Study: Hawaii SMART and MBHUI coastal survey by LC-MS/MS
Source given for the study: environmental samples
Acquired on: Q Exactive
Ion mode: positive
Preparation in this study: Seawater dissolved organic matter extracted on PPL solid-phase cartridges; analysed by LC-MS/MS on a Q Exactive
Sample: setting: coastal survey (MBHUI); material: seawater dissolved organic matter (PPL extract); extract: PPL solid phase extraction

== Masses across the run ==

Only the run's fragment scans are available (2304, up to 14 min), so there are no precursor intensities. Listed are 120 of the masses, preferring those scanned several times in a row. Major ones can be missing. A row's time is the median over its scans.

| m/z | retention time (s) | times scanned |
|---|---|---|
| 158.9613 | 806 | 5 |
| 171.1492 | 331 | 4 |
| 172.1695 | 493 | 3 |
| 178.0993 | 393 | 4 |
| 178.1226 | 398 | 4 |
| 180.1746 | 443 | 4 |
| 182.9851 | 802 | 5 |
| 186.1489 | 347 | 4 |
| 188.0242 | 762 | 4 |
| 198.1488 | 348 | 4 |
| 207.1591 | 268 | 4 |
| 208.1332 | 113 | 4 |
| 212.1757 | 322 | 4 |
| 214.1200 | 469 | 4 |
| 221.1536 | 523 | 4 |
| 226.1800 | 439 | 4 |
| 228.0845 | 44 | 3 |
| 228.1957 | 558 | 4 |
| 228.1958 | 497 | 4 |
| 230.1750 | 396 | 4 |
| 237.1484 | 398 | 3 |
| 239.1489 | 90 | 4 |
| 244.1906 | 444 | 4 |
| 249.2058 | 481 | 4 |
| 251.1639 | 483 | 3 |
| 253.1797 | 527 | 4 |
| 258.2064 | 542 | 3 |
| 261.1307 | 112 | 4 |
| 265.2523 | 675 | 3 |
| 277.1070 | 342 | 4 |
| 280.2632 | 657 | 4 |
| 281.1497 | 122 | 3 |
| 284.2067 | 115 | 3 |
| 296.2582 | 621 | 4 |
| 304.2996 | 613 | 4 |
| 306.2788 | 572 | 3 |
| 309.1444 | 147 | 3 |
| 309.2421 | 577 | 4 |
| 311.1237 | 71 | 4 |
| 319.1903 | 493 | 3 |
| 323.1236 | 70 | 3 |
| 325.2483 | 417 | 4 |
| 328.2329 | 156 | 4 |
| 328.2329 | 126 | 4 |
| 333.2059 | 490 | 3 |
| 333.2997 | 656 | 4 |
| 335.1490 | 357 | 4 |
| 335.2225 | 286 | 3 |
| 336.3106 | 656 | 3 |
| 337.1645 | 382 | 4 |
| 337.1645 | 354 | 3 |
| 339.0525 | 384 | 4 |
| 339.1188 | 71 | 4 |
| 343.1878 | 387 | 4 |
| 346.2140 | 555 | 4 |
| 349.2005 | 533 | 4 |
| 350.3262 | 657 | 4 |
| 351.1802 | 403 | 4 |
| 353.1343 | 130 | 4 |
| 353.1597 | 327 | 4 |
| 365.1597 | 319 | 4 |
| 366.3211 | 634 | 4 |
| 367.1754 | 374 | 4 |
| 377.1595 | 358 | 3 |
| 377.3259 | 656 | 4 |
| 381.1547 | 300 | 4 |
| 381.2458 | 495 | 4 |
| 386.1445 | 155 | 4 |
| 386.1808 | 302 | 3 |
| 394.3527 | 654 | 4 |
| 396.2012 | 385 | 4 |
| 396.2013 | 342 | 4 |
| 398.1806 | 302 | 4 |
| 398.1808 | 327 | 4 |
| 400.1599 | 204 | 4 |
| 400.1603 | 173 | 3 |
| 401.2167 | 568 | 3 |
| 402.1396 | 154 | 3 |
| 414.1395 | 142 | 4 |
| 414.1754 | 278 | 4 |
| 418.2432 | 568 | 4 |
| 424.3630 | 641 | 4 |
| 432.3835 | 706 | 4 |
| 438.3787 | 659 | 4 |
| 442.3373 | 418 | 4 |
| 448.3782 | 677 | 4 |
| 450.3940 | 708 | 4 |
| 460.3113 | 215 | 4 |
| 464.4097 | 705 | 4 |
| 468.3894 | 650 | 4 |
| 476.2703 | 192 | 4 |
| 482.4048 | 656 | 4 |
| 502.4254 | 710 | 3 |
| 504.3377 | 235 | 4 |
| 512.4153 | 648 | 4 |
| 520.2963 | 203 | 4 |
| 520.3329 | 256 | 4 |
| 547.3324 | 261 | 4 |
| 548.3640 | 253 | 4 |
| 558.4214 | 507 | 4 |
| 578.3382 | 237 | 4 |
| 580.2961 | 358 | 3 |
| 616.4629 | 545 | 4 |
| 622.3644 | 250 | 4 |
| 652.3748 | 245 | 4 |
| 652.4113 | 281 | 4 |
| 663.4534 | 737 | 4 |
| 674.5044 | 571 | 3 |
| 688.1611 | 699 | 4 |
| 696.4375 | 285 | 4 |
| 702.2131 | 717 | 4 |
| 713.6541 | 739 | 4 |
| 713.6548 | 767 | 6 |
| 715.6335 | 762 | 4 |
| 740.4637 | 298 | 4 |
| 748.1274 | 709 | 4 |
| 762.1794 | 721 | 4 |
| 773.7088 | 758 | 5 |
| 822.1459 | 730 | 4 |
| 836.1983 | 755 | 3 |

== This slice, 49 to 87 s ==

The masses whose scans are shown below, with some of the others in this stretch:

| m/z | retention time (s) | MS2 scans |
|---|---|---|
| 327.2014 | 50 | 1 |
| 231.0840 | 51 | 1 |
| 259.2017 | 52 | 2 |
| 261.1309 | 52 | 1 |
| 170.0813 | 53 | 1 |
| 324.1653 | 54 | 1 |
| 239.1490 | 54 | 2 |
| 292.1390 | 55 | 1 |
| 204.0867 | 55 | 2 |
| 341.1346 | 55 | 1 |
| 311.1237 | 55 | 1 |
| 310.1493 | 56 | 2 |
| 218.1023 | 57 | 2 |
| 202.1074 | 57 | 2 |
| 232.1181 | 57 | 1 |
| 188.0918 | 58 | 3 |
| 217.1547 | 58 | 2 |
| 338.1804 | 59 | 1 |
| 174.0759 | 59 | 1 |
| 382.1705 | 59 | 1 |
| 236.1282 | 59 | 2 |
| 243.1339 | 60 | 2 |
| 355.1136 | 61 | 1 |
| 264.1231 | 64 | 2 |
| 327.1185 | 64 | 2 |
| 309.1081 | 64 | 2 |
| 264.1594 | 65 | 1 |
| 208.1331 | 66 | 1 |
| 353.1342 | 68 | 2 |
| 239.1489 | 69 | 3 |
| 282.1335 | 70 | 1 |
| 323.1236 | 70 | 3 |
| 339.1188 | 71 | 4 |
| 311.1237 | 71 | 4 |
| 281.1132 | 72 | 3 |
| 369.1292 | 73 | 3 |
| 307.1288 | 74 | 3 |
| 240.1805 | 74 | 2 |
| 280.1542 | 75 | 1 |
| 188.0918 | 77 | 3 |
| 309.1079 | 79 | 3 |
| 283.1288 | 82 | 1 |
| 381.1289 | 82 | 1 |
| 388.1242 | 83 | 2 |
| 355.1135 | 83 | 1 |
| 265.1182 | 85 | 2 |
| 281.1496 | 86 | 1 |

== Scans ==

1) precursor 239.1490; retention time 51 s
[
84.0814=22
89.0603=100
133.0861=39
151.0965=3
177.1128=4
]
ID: Fragments with one fitting formula: 133.0861 C6H13O3+, 89.0603 C4H9O2+, 84.0814 C5H10N+. Often a marker: 133.0861 (polyethylene glycol unit), 89.0603 (polyethylene glycol unit), 84.0814 (lysine or pipecolate immonium); isomers are possible.

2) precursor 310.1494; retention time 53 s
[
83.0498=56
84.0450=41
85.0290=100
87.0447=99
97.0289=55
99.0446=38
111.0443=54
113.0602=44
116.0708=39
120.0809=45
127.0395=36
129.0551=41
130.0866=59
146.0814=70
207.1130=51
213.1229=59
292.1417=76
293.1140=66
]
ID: Best ion formula, uncertain: C12H24NO8+. This ion alone may not settle the call.
Assigned peaks: 83.0498: C5H7O+; 84.0450: C4H6NO+; 85.0290: C4H5O2+; 87.0447: C4H7O2+; 97.0289: C5H5O2+; 99.0446: C5H7O2+; 111.0443: C6H7O2+; 113.0602: C6H9O2+; 116.0708: C5H10NO2+; 120.0809: C8H10N+; 127.0395: C6H7O3+; 129.0551: C6H9O3+; 130.0866: C6H12NO2+; 146.0814: C6H12NO3+

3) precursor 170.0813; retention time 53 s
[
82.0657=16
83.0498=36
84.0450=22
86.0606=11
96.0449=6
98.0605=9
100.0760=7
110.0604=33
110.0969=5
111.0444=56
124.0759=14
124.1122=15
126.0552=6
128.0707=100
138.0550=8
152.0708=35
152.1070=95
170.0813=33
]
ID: Ion formula C8H12NO3+; adduct and structure open.
Assigned peaks: 82.0657: C5H8N+ loss of C3H4O3; 83.0498: C5H7O+ loss of C3H5NO2; 84.0450: C4H6NO+ loss of C4H6O2; 86.0606: C4H8NO+ loss of C4H4O2; 96.0449: C5H6NO+ loss of C3H6O2; 98.0605: C5H8NO+ loss of C3H4O2; 100.0760: C5H10NO+ loss of C3H2O2; 110.0604: C6H8NO+ loss of C2H4O2; 111.0444: C6H7O2+ loss of C2H5NO; 124.0759: C7H10NO+ loss of CH2O2; 126.0552: C6H8NO2+ loss of C2H4O; 128.0707: C6H10NO2+ loss of C2H2O; 138.0550: C7H8NO2+ loss of CH4O; 152.0708: C8H10NO2+ loss of H2O; 170.0813: precursor

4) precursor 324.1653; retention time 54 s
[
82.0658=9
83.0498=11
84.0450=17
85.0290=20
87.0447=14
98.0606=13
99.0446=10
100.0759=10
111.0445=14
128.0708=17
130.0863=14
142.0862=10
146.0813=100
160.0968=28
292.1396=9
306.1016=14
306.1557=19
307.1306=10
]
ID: Ion formula C13H26NO8+; adduct and structure open.
Assigned peaks: 82.0658: C5H8N+; 83.0498: C5H7O+; 84.0450: C4H6NO+; 85.0290: C4H5O2+; 87.0447: C4H7O2+; 98.0606: C5H8NO+; 99.0446: C5H7O2+; 100.0759: C5H10NO+; 111.0445: C6H7O2+; 128.0708: C6H10NO2+; 130.0863: C6H12NO2+; 142.0862: C7H12NO2+; 146.0813: C6H12NO3+; 160.0968: C7H14NO3+; 292.1396: C12H22NO7+ loss of CH4O; 306.1557: C13H24NO7+ loss of H2O

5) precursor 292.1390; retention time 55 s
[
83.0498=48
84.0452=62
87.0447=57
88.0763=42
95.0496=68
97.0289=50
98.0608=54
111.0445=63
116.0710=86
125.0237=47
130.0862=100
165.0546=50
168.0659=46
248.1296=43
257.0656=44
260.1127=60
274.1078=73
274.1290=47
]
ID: Best ion formula, uncertain: C12H22NO7+.
Assigned peaks: 83.0498: C5H7O+; 84.0452: C4H6NO+; 87.0447: C4H7O2+; 88.0763: C4H10NO+; 95.0496: C6H7O+; 97.0289: C5H5O2+; 98.0608: C5H8NO+; 111.0445: C6H7O2+; 116.0710: C5H10NO2+; 125.0237: C6H5O3+; 130.0862: C6H12NO2+; 165.0546: C9H9O3+; 274.1290: C12H20NO6+ loss of H2O
Structure candidates, most likely first: COC(=O)C1C(OC)OC(O)C2C(C)OC(=O)CC12 as [M+NH4]+ 14%; CC(=O)NC1C(OCC=CCO)OC(CO)C(O)C1O as [M+H]+ 3%; none of these 83%

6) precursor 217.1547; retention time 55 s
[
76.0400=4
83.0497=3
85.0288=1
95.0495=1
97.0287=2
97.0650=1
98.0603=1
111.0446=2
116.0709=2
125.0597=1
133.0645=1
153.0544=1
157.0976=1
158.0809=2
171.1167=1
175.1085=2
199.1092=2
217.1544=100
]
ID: Best ion formula, uncertain: C10H21N2O3+. This spectrum alone may not be enough to confirm it.
Assigned peaks: 76.0400: C2H6NO2+; 83.0497: C5H7O+; 85.0288: C4H5O2+; 95.0495: C6H7O+; 97.0287: C5H5O2+; 97.0650: C6H9O+; 98.0603: C5H8NO+; 111.0446: C6H7O2+; 116.0709: C5H10NO2+; 125.0597: C7H9O2+; 157.0976: C7H13N2O2+ loss of C3H8O; 158.0809: C7H12NO3+ loss of C3H9N; 175.1085: C7H15N2O3+ loss of C3H6; 217.1544: precursor

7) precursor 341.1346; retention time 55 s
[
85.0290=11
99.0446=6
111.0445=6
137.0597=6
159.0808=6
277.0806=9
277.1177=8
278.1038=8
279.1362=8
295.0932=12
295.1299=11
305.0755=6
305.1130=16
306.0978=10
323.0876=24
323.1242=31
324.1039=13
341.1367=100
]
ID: Ion formula C15H21N2O7+; adduct and structure open.
Assigned peaks: 85.0290: C4H5O2+; 99.0446: C5H7O2+; 111.0445: C6H7O2+; 137.0597: C8H9O2+; 159.0808: C11H11O+; 278.1038: C14H16NO5+ loss of CH5NO2; 295.0932: C13H15N2O6+ loss of C2H6O; 295.1299: C14H19N2O5+ loss of CH2O2; 306.0978: C15H16NO6+ loss of H2O + NH3; 323.1242: C15H19N2O6+ loss of H2O; 341.1367: precursor

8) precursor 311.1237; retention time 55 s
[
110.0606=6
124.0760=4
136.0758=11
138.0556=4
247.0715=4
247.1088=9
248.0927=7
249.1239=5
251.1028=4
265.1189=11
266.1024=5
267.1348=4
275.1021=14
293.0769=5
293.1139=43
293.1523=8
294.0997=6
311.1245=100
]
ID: C14H19N2O6+; most likely C14H18N2O6 as [M+H]+. No structure assigned.
Assigned peaks: 110.0606: C6H8NO+; 124.0760: C7H10NO+; 136.0758: C8H10NO+; 138.0556: C7H8NO2+; 247.0715: C12H11N2O4+; 247.1088: C13H15N2O3+ loss of CH2O2 + H2O; 248.0927: C13H14NO4+ loss of CH5NO2; 249.1239: C13H17N2O3+ loss of CH2O3; 251.1028: C12H15N2O4+ loss of C2H4O2; 265.1189: C13H17N2O4+ loss of CH2O2; 266.1024: C13H16NO5+ loss of CH3NO; 267.1348: C13H19N2O4+ loss of CO2; 293.1139: C14H17N2O5+ loss of H2O; 311.1245: precursor

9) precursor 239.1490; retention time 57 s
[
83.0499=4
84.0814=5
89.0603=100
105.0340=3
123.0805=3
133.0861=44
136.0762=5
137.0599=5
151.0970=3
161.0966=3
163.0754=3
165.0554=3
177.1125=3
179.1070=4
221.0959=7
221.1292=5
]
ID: [M+H]+ of C10H22O6, probably pentaethylene glycol, OCCOCCOCCOCCOCCO. Class: Organooxygen compounds.
Assigned peaks: 89.0603: C4H9O2+; 133.0861: C6H13O3+; 137.0599: C8H9O2+
Structure candidates for C10H22O6 [M+H]+, most likely first: pentaethylene glycol, OCCOCCOCCOCCOCCO 79%; none of these 21%

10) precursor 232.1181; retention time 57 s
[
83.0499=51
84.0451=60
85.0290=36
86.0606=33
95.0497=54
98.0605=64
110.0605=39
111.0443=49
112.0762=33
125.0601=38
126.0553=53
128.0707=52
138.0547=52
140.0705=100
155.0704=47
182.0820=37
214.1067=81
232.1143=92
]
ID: Ion formula C10H18NO5+; adduct and structure open.
Assigned peaks: 83.0499: C5H7O+; 84.0451: C4H6NO+; 85.0290: C4H5O2+; 86.0606: C4H8NO+; 95.0497: C6H7O+; 98.0605: C5H8NO+; 110.0605: C6H8NO+; 111.0443: C6H7O2+; 112.0762: C6H10NO+; 125.0601: C7H9O2+; 126.0553: C6H8NO2+; 128.0707: C6H10NO2+; 138.0547: C7H8NO2+; 140.0705: C7H10NO2+ loss of C3H8O3; 155.0704: C8H11O3+ loss of C2H7NO2; 182.0820: C9H12NO3+

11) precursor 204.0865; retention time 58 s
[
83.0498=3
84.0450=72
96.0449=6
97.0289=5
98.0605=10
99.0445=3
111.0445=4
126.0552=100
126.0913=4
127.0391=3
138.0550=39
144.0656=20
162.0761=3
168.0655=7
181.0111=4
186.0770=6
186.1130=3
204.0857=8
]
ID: Ion formula C8H14NO5+; adduct and structure open.
Assigned peaks: 84.0450: C4H6NO+; 96.0449: C5H6NO+; 97.0289: C5H5O2+; 98.0605: C5H8NO+; 126.0552: C6H8NO2+ loss of C2H6O3; 138.0550: C7H8NO2+; 144.0656: C6H10NO3+ loss of C2H4O2; 168.0655: C8H10NO3+ loss of 2 H2O; 186.0770: C8H12NO4+ loss of H2O; 204.0857: precursor

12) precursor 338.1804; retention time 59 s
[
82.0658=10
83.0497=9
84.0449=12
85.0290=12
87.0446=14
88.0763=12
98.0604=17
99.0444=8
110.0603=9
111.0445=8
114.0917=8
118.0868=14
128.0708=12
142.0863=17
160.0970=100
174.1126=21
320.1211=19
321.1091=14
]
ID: C14H28NO8+; most likely C14H27NO8 as [M+H]+. No structure assigned. Class: Organooxygen compounds.
Assigned peaks: 82.0658: C5H8N+; 83.0497: C5H7O+; 84.0449: C4H6NO+; 85.0290: C4H5O2+; 87.0446: C4H7O2+; 88.0763: C4H10NO+; 98.0604: C5H8NO+; 99.0444: C5H7O2+; 110.0603: C6H8NO+; 111.0445: C6H7O2+; 114.0917: C6H12NO+; 118.0868: C5H12NO2+; 128.0708: C6H10NO2+; 142.0863: C7H12NO2+; 160.0970: C7H14NO3+; 174.1126: C8H16NO3+

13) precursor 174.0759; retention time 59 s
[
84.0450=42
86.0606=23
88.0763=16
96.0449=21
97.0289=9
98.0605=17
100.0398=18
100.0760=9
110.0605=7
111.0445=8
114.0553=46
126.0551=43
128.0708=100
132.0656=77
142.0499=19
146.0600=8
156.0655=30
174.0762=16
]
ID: C7H12NO4+; most likely C7H11NO4 as [M+H]+. No structure assigned.
Assigned peaks: 84.0450: C4H6NO+ loss of C3H6O3; 86.0606: C4H8NO+ loss of C3H4O3; 88.0763: C4H10NO+ loss of C3H2O3; 96.0449: C5H6NO+ loss of C2H6O3; 97.0289: C5H5O2+ loss of C2H7NO2; 98.0605: C5H8NO+ loss of C2H4O3; 100.0398: C4H6NO2+ loss of C3H6O2; 100.0760: C5H10NO+ loss of C2H2O3; 110.0605: C6H8NO+ loss of CH2O2 + H2O; 111.0445: C6H7O2+ loss of CH5NO2; 114.0553: C5H8NO2+ loss of C2H4O2; 126.0551: C6H8NO2+ loss of CH4O2; 128.0708: C6H10NO2+ loss of CH2O2; 132.0656: C5H10NO3+ loss of C2H2O; 142.0499: C6H8NO3+ loss of CH4O; 156.0655: C7H10NO3+ loss of H2O; 174.0762: precursor

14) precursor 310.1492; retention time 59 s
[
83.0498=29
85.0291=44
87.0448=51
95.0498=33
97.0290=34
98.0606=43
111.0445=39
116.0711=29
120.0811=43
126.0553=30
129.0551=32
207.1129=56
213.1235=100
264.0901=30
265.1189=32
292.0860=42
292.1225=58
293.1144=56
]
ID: Best ion formula, uncertain: C12H24NO8+. This ion alone may not settle the call.
Assigned peaks: 83.0498: C5H7O+; 85.0291: C4H5O2+; 87.0448: C4H7O2+; 95.0498: C6H7O+; 97.0290: C5H5O2+; 98.0606: C5H8NO+; 111.0445: C6H7O2+; 116.0711: C5H10NO2+; 120.0811: C8H10N+; 126.0553: C6H8NO2+; 129.0551: C6H9O3+

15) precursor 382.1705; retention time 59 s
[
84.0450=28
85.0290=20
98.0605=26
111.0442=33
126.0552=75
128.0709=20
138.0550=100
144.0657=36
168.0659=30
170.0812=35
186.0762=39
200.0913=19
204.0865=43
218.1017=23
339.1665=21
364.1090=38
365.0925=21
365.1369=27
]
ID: C15H28NO10+; most likely C15H27NO10 as [M+H]+. No structure assigned. Class: Organooxygen compounds.
Assigned peaks: 84.0450: C4H6NO+; 85.0290: C4H5O2+; 98.0605: C5H8NO+; 111.0442: C6H7O2+; 126.0552: C6H8NO2+; 128.0709: C6H10NO2+; 138.0550: C7H8NO2+; 144.0657: C6H10NO3+; 168.0659: C8H10NO3+; 170.0812: C8H12NO3+; 186.0762: C8H12NO4+; 204.0865: C8H14NO5+; 339.1665: C14H27O9+ loss of HNCO

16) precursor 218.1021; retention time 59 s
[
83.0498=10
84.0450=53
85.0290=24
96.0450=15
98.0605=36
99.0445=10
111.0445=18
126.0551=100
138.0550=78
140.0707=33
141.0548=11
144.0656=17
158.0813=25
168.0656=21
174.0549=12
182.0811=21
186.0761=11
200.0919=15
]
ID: Ion formula C9H16NO5+; adduct and structure open.
Assigned peaks: 83.0498: C5H7O+; 84.0450: C4H6NO+; 85.0290: C4H5O2+; 96.0450: C5H6NO+; 98.0605: C5H8NO+; 99.0445: C5H7O2+; 111.0445: C6H7O2+; 126.0551: C6H8NO2+ loss of C3H8O3; 138.0550: C7H8NO2+; 140.0707: C7H10NO2+ loss of C2H6O3; 141.0548: C7H9O3+ loss of C2H7NO2; 144.0656: C6H10NO3+ loss of C3H6O2; 158.0813: C7H12NO3+ loss of C2H4O2; 168.0656: C8H10NO3+; 182.0811: C9H12NO3+ loss of 2 H2O; 186.0761: C8H12NO4+ loss of CH4O; 200.0919: C9H14NO4+ loss of H2O

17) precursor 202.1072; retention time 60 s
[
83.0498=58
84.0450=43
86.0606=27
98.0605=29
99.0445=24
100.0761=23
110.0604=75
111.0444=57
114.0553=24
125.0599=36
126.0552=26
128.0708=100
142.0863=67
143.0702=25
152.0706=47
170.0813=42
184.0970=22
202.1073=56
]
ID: Ion formula C9H16NO4+; adduct and structure open.
Assigned peaks: 83.0498: C5H7O+; 84.0450: C4H6NO+; 86.0606: C4H8NO+; 98.0605: C5H8NO+; 99.0445: C5H7O2+; 100.0761: C5H10NO+; 110.0604: C6H8NO+ loss of C3H8O3; 111.0444: C6H7O2+ loss of C3H9NO2; 114.0553: C5H8NO2+ loss of C4H8O2; 125.0599: C7H9O2+ loss of C2H7NO2; 126.0552: C6H8NO2+ loss of C3H8O2; 128.0708: C6H10NO2+ loss of C3H6O2; 142.0863: C7H12NO2+ loss of C2H4O2; 143.0702: C7H11O3+ loss of C2H5NO; 152.0706: C8H10NO2+; 170.0813: C8H12NO3+ loss of CH4O; 184.0970: C9H14NO3+ loss of H2O; 202.1073: precursor

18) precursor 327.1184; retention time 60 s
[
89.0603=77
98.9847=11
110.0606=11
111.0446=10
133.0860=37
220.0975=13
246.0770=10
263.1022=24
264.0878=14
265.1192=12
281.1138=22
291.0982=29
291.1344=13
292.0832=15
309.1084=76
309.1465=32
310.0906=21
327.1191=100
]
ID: C14H19N2O7+; most likely C14H18N2O7 as [M+H]+. No structure assigned.
Assigned peaks: 89.0603: C4H9O2+; 110.0606: C6H8NO+; 111.0446: C6H7O2+; 133.0860: C6H13O3+; 220.0975: C12H14NO3+; 246.0770: C13H12NO4+; 264.0878: C13H14NO5+ loss of CH5NO2; 265.1192: C13H17N2O4+ loss of CH2O3; 281.1138: C13H17N2O5+ loss of CH2O2; 291.0982: C14H15N2O5+ loss of 2 H2O; 292.0832: C14H14NO6+ loss of H2O + NH3; 309.1084: C14H17N2O6+ loss of H2O; 327.1191: precursor

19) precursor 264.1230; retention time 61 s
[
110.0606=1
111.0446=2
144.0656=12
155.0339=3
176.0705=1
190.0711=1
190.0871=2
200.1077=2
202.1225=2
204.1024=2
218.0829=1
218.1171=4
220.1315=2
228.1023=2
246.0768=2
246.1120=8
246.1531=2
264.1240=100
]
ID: Ion formula C14H18NO4+; adduct and structure open.
Assigned peaks: 110.0606: C6H8NO+; 111.0446: C6H7O2+; 144.0656: C6H10NO3+; 155.0339: C7H7O4+; 176.0705: C10H10NO2+ loss of C4H8O2; 190.0871: C11H12NO2+ loss of C3H6O2; 200.1077: C13H14NO+ loss of CH2O2 + H2O; 202.1225: C13H16NO+ loss of CH2O3; 204.1024: C12H14NO2+ loss of C2H4O2; 218.0829: C12H12NO3+ loss of C2H6O; 228.1023: C14H14NO2+ loss of 2 H2O; 264.1240: precursor

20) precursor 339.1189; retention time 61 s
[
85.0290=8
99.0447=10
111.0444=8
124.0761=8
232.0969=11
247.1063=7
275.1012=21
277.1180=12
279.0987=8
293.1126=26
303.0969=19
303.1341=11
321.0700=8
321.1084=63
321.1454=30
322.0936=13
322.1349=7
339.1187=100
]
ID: C15H19N2O7+; most likely C15H18N2O7 as [M+H]+. No structure assigned.
Assigned peaks: 85.0290: C4H5O2+; 99.0447: C5H7O2+; 111.0444: C6H7O2+; 124.0761: C7H10NO+; 232.0969: C13H14NO3+; 275.1012: C11H17NO7+•; 279.0987: C13H15N2O5+ loss of C2H4O2; 321.1084: C15H17N2O6+ loss of H2O; 322.0936: C15H16NO7+ loss of NH3; 339.1187: precursor

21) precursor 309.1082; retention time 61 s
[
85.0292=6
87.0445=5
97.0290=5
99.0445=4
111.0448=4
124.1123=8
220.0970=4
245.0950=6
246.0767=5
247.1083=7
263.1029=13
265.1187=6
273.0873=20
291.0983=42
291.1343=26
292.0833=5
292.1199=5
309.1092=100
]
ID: Appears at about the same time as scan 18, and together they fit one molecule, C14H18N2O7, as [M+H]+ there and [M+H-H2O]+ here. So this ion is probably C14H17N2O6+.
Assigned peaks: 85.0292: C4H5O2+; 87.0445: C4H7O2+; 97.0290: C5H5O2+; 99.0445: C5H7O2+; 111.0448: C6H7O2+; 124.1123: C8H14N+; 220.0970: C12H14NO3+ loss of C2H3NO3; 246.0767: C13H12NO4+ loss of CH5NO2; 247.1083: C13H15N2O3+ loss of CH2O3; 263.1029: C13H15N2O4+ loss of CH2O2; 265.1187: C13H17N2O4+ loss of CO2; 273.0873: C14H13N2O4+ loss of 2 H2O; 291.0983: C14H15N2O5+ loss of H2O; 292.0833: C14H14NO6+ loss of NH3; 309.1092: precursor

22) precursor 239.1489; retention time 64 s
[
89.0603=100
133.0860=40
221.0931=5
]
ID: [M+H]+ of C10H22O6, probably pentaethylene glycol, OCCOCCOCCOCCOCCO. Class: Organooxygen compounds.
Assigned peaks: 89.0603: C4H9O2+; 133.0860: C6H13O3+
Structure candidates for C10H22O6 [M+H]+, most likely first: pentaethylene glycol, OCCOCCOCCOCCOCCO 84%; none of these 16%

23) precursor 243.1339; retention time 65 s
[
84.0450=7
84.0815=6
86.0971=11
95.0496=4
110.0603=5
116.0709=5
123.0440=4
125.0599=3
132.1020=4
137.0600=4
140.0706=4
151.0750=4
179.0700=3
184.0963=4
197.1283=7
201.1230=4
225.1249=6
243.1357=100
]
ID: C11H19N2O4+; most likely C11H18N2O4 as [M+H]+. No structure assigned.
Assigned peaks: 84.0450: C4H6NO+; 84.0815: C5H10N+; 86.0971: C5H12N+; 95.0496: C6H7O+; 110.0603: C6H8NO+; 116.0709: C5H10NO2+; 123.0440: C7H7O2+; 125.0599: C7H9O2+; 132.1020: C6H14NO2+; 137.0600: C8H9O2+; 140.0706: C7H10NO2+; 151.0750: C9H11O2+ loss of C2H8N2O2; 179.0700: C10H11O3+; 197.1283: C10H17N2O2+ loss of CH2O2; 225.1249: C11H17N2O3+ loss of H2O; 243.1357: precursor

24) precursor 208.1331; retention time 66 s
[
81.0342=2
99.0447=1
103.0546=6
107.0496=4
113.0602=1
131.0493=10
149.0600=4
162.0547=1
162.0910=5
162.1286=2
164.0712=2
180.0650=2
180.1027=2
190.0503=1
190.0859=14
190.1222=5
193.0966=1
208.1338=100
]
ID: Ion formula C12H18NO2+; adduct and structure open.
Assigned peaks: 81.0342: C5H5O+; 99.0447: C5H7O2+; 103.0546: C8H7+; 107.0496: C7H7O+; 113.0602: C6H9O2+ loss of C6H9N; 131.0493: C9H7O+; 149.0600: C9H9O2+ loss of C3H9N; 162.0910: C10H12NO+ loss of C2H6O; 162.1286: C11H16N+ loss of CH2O2; 164.0712: C9H10NO2+ loss of C3H8; 180.1027: C10H14NO2+ loss of C2H4; 208.1338: precursor

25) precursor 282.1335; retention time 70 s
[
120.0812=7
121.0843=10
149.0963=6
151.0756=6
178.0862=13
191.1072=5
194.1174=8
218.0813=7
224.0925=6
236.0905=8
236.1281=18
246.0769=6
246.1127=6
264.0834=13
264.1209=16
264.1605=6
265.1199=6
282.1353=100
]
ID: C14H20NO5+; most likely C14H19NO5 as [M+H]+. No structure assigned.
Assigned peaks: 120.0812: C8H10N+; 149.0963: C10H13O+; 151.0756: C9H11O2+; 178.0862: C10H12NO2+; 191.1072: C12H15O2+ loss of C2H5NO3; 194.1174: C11H16NO2+ loss of C3H4O3; 218.0813: C12H12NO3+; 224.0925: C11H14NO4+ loss of C3H6O; 236.1281: C13H18NO3+ loss of CH2O2; 246.1127: C14H16NO3+ loss of 2 H2O; 282.1353: precursor

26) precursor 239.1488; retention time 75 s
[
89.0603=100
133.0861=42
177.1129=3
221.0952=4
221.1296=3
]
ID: [M+H]+ of C10H22O6, probably pentaethylene glycol, OCCOCCOCCOCCOCCO. Class: Organooxygen compounds.
Assigned peaks: 89.0603: C4H9O2+; 133.0861: C6H13O3+
Structure candidates for C10H22O6 [M+H]+, most likely first: pentaethylene glycol, OCCOCCOCCOCCOCCO 83%; none of these 17%

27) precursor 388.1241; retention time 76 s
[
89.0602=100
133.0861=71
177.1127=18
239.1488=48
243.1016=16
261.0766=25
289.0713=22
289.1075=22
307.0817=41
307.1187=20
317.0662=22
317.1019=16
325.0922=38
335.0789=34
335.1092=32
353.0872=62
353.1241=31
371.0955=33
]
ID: C16H22NO10+; most likely C16H18O10 as [M+NH4]+. No structure assigned.
Assigned peaks: 89.0602: C4H9O2+; 133.0861: C6H13O3+; 177.1127: C8H17O4+; 243.1016: C15H15O3+; 261.0766: C14H13O5+; 289.0713: C15H13O6+; 307.0817: C15H15O7+; 317.0662: C16H13O7+; 325.0922: C15H17O8+ loss of CH5NO2; 353.0872: C16H17O9+ loss of H2O + NH3

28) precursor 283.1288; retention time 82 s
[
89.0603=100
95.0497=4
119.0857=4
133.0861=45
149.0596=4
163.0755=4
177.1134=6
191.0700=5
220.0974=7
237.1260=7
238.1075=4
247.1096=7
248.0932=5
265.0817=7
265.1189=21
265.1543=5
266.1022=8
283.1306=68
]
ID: Ion formula C13H19N2O5+; adduct and structure open.
Assigned peaks: 89.0603: C4H9O2+; 133.0861: C6H13O3+; 163.0755: C10H11O2+; 191.0700: C11H11O3+ loss of C2H8N2O2; 220.0974: C12H14NO3+ loss of CH5NO2; 248.0932: C13H14NO4+ loss of H2O + NH3; 265.1189: C13H17N2O4+ loss of H2O; 283.1306: precursor

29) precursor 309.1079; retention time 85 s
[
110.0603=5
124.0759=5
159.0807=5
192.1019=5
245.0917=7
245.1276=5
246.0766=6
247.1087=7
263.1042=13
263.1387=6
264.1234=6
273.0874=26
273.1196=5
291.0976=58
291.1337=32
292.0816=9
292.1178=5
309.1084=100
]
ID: Ion formula C14H17N2O6+; adduct and structure open.
Assigned peaks: 110.0603: C6H8NO+; 124.0759: C7H10NO+; 159.0807: C11H11O+; 192.1019: C11H14NO2+; 246.0766: C13H12NO4+ loss of CH5NO2; 247.1087: C13H15N2O3+ loss of CH2O3; 263.1042: C13H15N2O4+ loss of CH2O2; 273.0874: C14H13N2O4+ loss of 2 H2O; 291.0976: C14H15N2O5+ loss of H2O; 292.0816: C14H14NO6+ loss of NH3; 309.1084: precursor

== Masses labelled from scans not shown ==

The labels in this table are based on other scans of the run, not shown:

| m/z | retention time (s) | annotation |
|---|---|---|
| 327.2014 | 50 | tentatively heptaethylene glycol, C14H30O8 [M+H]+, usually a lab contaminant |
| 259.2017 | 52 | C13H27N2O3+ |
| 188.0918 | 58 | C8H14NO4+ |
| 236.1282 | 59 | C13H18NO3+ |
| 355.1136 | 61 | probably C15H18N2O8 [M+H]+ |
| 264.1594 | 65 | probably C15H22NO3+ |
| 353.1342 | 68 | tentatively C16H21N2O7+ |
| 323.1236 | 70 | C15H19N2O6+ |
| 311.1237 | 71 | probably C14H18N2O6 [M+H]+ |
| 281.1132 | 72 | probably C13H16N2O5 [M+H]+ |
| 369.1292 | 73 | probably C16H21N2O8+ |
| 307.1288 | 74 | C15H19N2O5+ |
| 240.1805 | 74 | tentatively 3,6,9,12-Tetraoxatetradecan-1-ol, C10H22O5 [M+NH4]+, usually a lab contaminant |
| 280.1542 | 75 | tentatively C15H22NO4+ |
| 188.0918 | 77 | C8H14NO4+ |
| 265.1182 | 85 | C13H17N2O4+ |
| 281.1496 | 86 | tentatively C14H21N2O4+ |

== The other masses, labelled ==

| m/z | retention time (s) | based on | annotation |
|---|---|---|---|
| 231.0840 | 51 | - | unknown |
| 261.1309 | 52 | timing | probably [M+Na]+ of the molecule that gives 239.1490 (likely pentaethylene glycol), usually a lab contaminant |
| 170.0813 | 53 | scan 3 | C8H12NO3+ |
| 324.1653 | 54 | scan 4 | C13H26NO8+ |
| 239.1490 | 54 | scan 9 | likely pentaethylene glycol, C10H22O6 [M+H]+, usually a lab contaminant |
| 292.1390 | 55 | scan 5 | tentatively C12H22NO7+ |
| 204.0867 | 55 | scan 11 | C8H14NO5+ |
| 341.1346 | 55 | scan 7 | C15H21N2O7+ |
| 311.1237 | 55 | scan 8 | probably C14H18N2O6 [M+H]+ |
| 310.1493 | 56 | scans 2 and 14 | tentatively C12H24NO8+ |
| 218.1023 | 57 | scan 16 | C9H16NO5+ |
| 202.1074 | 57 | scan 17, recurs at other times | C9H16NO4+ (perhaps background, or a peak's tail) |
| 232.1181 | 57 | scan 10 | C10H18NO5+ |
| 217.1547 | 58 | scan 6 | tentatively C10H21N2O3+ |
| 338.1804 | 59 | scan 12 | probably C14H27NO8 [M+H]+ |
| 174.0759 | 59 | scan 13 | probably C7H11NO4 [M+H]+ |
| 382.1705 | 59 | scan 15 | probably C15H27NO10 [M+H]+ |
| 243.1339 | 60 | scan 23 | probably C11H18N2O4 [M+H]+ |
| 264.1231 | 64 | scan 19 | C14H18NO4+ |
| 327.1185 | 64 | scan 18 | probably C14H18N2O7 [M+H]+ |
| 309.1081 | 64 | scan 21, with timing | probably [M+H-H2O]+ of the molecule that gives 327.1185 (C14H18N2O7) |
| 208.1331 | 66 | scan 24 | C12H18NO2+ |
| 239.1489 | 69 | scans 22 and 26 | likely pentaethylene glycol, C10H22O6 [M+H]+, usually a lab contaminant |
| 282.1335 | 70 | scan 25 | probably C14H19NO5 [M+H]+ |
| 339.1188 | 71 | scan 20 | probably C15H18N2O7 [M+H]+ |
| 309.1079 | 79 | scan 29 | C14H17N2O6+ |
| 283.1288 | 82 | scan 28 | C13H19N2O5+ |
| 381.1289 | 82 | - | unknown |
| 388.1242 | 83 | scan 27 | probably C16H18O10 [M+NH4]+ |
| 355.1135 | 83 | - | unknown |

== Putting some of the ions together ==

- At 54 s, 2 masses probably come from one molecule, likely pentaethylene glycol (C10H22O6), usually a lab contaminant: 239.1490 [M+H]+ and 261.1309 [M+Na]+.
- At 64 s, 2 masses probably come from one molecule, C14H18N2O7: 327.1185 [M+H]+ and 309.1081 [M+H-H2O]+.